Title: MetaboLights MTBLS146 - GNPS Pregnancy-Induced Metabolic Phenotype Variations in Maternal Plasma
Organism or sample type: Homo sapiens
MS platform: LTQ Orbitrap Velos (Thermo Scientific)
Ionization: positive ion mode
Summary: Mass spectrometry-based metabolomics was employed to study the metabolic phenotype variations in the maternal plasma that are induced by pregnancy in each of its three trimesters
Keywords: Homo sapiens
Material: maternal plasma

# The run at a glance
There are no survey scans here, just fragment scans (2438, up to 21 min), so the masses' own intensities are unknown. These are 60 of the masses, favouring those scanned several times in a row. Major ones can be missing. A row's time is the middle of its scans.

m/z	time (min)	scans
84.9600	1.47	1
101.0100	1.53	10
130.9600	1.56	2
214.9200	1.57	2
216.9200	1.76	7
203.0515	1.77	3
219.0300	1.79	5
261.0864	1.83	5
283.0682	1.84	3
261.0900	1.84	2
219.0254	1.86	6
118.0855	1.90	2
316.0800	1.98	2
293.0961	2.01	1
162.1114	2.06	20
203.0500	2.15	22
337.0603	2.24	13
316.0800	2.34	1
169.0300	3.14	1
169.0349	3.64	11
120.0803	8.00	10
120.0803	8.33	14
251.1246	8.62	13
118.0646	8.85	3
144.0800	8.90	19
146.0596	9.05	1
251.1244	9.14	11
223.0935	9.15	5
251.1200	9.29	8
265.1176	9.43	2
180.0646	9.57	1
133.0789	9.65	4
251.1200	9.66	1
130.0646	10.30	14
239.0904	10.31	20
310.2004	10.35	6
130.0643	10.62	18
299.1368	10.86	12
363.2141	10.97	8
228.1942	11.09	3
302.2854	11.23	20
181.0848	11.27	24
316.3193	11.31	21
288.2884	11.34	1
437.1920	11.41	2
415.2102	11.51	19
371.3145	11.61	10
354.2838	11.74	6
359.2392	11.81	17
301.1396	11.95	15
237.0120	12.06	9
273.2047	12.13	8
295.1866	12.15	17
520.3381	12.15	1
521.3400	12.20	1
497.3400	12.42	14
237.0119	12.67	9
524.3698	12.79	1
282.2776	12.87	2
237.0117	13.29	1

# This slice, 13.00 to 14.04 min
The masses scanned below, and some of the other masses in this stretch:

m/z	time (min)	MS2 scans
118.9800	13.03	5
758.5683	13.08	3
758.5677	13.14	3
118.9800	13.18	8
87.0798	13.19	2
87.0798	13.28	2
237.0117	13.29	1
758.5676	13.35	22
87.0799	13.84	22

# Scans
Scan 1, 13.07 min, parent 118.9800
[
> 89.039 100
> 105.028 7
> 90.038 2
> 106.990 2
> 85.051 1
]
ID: Likely inorganic or metal-containing ion. A better scan would help confirm this.

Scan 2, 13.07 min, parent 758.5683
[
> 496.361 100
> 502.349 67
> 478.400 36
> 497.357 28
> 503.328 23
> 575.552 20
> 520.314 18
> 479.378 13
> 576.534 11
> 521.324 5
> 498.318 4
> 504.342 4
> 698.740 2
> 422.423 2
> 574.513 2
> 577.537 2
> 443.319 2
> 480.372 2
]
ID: The ion is C42H81NO8P+. A better scan would help confirm this.
Peak formulas, by exact mass:
- m/z 576.534 C37H70NO3+ loss of C5H11O5P
- m/z 575.552 C35H76O3P+ loss of C7H5NO5
- m/z 521.324 C26H50O8P+
- m/z 502.349 C23H53NO8P+
- m/z 498.318 C23H49NO8P+
- m/z 497.357 C25H54O7P+
- m/z 479.378 C29H51O5+
- m/z 478.400 C26H57NO4P+

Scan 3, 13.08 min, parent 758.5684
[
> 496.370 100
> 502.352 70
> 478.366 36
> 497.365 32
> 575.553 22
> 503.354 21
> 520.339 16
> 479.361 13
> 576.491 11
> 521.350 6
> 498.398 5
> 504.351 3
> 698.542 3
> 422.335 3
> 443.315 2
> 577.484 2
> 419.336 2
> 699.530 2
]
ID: Tentative composition C42H81NO8P+.
Peak formulas, by exact mass:
- m/z 575.553 C35H76O3P+ loss of C7H5NO5
- m/z 520.339 C26H51NO7P+
- m/z 502.352 C23H53NO8P+
- m/z 478.366 C25H53NO5P+

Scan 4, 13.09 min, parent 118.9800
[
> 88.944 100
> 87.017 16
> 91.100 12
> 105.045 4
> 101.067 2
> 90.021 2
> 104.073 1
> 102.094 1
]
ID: Likely inorganic or metal-containing ion. A better scan would help confirm this.

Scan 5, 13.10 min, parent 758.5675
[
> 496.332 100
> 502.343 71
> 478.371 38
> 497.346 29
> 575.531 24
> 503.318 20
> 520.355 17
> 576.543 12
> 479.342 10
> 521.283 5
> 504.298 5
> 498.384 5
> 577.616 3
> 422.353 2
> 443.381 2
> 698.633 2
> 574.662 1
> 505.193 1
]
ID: The ion is C42H81NO8P+. A better scan would help confirm this.
Peak formulas, by exact mass:
- m/z 576.543 C34H75NO3P+ loss of C8H6O5
- m/z 503.318 C26H48O7P+

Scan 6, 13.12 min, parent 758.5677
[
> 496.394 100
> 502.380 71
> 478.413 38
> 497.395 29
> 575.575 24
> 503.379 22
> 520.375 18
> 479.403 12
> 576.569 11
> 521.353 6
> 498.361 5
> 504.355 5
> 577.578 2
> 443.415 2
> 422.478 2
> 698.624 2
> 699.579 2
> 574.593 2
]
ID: Tentative composition C42H81NO8P+. A better scan would help confirm this.
Peak formulas, by exact mass:
- m/z 575.575 C39H75O2+ loss of C3H6NO6P
- m/z 520.375 C27H55NO6P+
- m/z 496.394 C29H55NO3P+

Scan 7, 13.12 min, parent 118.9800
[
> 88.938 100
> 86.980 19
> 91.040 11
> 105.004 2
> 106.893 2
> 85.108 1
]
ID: Likely inorganic or metal-containing ion. A better scan would help confirm this.

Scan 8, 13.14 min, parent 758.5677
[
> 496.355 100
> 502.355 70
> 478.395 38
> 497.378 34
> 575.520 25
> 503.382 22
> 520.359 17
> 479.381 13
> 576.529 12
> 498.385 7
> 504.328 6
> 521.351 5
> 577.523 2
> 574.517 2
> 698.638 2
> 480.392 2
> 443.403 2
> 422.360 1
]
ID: A weak lead: PC 34:2, C42H80NO8P, [M+H]+. A better scan would help confirm this.
Peak formulas, by exact mass:
- m/z 502.355 C23H53NO8P+
- m/z 497.378 C29H54O4P+
- m/z 496.355 C28H51NO4P+

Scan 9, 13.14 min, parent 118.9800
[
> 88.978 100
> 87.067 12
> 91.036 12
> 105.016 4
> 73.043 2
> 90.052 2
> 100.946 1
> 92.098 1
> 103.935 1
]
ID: Likely inorganic or metal-containing ion. A better scan would help confirm this.

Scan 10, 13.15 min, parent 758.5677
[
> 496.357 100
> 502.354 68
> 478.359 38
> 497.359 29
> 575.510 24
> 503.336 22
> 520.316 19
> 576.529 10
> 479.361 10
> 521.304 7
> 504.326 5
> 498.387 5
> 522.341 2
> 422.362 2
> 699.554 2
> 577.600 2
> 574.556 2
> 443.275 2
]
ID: A weak lead: PC 34:2, C42H80NO8P, [M+H]+. A better scan would help confirm this.
Peak formulas, by exact mass:
- m/z 502.354 C23H53NO8P+
- m/z 498.387 C25H57NO6P+
- m/z 496.357 C28H51NO4P+

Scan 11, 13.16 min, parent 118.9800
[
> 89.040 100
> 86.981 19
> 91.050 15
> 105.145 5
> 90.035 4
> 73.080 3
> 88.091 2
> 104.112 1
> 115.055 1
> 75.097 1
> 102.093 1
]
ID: Likely inorganic or metal-containing ion. A better scan would help confirm this.

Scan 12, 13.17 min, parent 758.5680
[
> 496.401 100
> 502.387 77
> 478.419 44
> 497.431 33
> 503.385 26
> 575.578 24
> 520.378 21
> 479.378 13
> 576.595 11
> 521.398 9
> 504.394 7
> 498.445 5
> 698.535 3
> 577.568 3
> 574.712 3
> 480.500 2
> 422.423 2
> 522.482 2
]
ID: Tentative composition C42H81NO8P+. A better scan would help confirm this.
Peak formulas, by exact mass:
- m/z 575.578 C39H75O2+ loss of C3H6NO6P
- m/z 521.398 C28H58O6P+
- m/z 520.378 C27H55NO6P+
- m/z 503.385 C28H56O5P+
- m/z 496.401 C29H54NO5+

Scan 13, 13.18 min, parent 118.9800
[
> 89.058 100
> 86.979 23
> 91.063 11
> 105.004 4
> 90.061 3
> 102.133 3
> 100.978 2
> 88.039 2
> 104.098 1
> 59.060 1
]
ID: Likely inorganic or metal-containing ion. A better scan would help confirm this.

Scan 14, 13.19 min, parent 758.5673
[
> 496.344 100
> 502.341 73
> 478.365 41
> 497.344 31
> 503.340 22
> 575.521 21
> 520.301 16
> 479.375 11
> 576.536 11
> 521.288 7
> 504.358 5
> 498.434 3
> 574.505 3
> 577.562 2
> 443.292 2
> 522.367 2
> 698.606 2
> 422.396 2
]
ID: Tentative composition C42H81NO8P+. A better scan would help confirm this.
Peak formulas, by exact mass:
- m/z 576.536 C37H70NO3+ loss of C5H11O5P
- m/z 520.301 C25H47NO8P+
- m/z 496.344 C24H51NO7P+
- m/z 479.375 C29H51O5+
- m/z 478.365 C25H53NO5P+

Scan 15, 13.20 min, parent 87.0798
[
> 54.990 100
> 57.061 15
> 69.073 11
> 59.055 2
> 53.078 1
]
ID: Tentative composition C5H11O+. A better scan would help confirm this. Some main peaks are unassigned, so the spectrum may be mixed.

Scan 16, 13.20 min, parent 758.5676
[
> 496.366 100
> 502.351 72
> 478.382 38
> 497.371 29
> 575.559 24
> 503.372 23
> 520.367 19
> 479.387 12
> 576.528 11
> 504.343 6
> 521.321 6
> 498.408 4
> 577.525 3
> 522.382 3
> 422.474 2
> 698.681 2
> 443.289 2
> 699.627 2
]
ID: Tentative composition C42H81NO8P+. A better scan would help confirm this.
Peak formulas, by exact mass:
- m/z 521.321 C26H50O8P+
- m/z 504.343 C26H51NO6P+
- m/z 502.351 C23H53NO8P+
- m/z 498.408 C29H57NO3P+

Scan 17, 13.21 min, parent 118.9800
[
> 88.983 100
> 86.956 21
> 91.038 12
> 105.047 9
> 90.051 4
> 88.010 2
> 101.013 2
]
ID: Likely inorganic or metal-containing ion. A better scan would help confirm this.

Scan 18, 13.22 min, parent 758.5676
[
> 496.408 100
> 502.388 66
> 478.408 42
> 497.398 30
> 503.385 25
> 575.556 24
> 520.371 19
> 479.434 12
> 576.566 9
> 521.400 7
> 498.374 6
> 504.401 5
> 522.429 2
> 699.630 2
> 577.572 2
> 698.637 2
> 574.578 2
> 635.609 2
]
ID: Tentative composition C42H81NO8P+. A better scan would help confirm this.
Peak formulas, by exact mass:
- m/z 575.556 C35H76O3P+ loss of C7H5NO5
- m/z 503.385 C28H56O5P+
- m/z 498.374 C28H53NO4P+
- m/z 497.398 C26H58O6P+
- m/z 496.408 C26H59NO5P+

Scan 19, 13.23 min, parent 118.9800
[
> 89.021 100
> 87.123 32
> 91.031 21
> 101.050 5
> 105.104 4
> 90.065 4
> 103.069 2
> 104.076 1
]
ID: Likely inorganic or metal-containing ion. A better scan would help confirm this.

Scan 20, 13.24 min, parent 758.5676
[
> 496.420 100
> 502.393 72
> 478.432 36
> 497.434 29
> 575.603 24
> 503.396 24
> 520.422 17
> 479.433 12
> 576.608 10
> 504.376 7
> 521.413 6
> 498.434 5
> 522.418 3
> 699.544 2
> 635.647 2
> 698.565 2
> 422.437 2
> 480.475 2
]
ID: Tentative composition C42H81NO8P+. A better scan would help confirm this.

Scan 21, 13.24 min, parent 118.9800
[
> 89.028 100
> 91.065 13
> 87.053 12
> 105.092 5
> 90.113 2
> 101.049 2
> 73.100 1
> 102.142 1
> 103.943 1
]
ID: Likely inorganic or metal-containing ion. A better scan would help confirm this.

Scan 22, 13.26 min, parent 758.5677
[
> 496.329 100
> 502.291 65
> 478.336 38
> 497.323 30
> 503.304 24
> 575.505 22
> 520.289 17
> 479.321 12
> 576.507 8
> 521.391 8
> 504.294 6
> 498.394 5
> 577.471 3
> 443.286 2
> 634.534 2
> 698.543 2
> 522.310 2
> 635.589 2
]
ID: Tentative composition C42H81NO8P+. A better scan would help confirm this.

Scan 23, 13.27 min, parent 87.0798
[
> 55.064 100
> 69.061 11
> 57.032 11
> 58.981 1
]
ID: The ion is C5H11O+. A better scan would help confirm this. Some main peaks are unassigned, so the spectrum may be mixed.

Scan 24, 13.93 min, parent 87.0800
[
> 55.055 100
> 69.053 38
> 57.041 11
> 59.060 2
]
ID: Tentative composition C5H11O+. A better scan would help confirm this.
Peak formulas, by exact mass:
- m/z 55.055 C4H7+ loss of CH4O
Chance of each structure for C5H10O [M+H]+:
- 0.18 2-methylbutanal, CCC(C)C=O
- 0.04 3-Pentanone, CCC(=O)CC
- 0.03 Methyl isopropyl ketone, CC(=O)C(C)C
- 0.75 not listed

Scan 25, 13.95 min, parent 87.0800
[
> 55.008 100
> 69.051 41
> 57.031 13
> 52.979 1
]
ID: Tentative composition C5H11O+. A better scan would help confirm this. Some main peaks are unassigned, so the spectrum may be mixed.

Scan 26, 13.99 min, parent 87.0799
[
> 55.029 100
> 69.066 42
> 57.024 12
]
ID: The ion is C5H11O+. A better scan would help confirm this. Some main peaks are unassigned, so the spectrum may be mixed.

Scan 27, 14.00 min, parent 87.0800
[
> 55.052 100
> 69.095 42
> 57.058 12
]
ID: Tentative composition C5H11O+. A better scan would help confirm this. Some main peaks are unassigned, so the spectrum may be mixed.

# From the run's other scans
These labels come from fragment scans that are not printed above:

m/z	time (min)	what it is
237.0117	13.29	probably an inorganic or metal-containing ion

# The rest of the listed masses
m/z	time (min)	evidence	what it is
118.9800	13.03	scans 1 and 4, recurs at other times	probably an inorganic or metal-containing ion (perhaps background, or a peak's tail)
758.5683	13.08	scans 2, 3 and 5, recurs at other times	probably C42H81NO8P+ (perhaps background, or a peak's tail)
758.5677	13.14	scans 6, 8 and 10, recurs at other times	tentatively PC 34:2, C42H80NO8P [M+H]+ (perhaps background, or a peak's tail)
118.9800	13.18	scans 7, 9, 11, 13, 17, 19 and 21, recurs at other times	probably an inorganic or metal-containing ion (perhaps background, or a peak's tail)
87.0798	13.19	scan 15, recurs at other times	tentatively C5H11O+ (the spectrum may be mixed) (perhaps background, or a peak's tail)
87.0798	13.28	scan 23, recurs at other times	probably C5H11O+ (the spectrum may be mixed) (perhaps background, or a peak's tail)
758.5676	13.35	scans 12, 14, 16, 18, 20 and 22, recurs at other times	tentatively C42H81NO8P+ (perhaps background, or a peak's tail)
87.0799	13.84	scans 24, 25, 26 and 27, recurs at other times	tentatively C5H11O+ (perhaps background, or a peak's tail)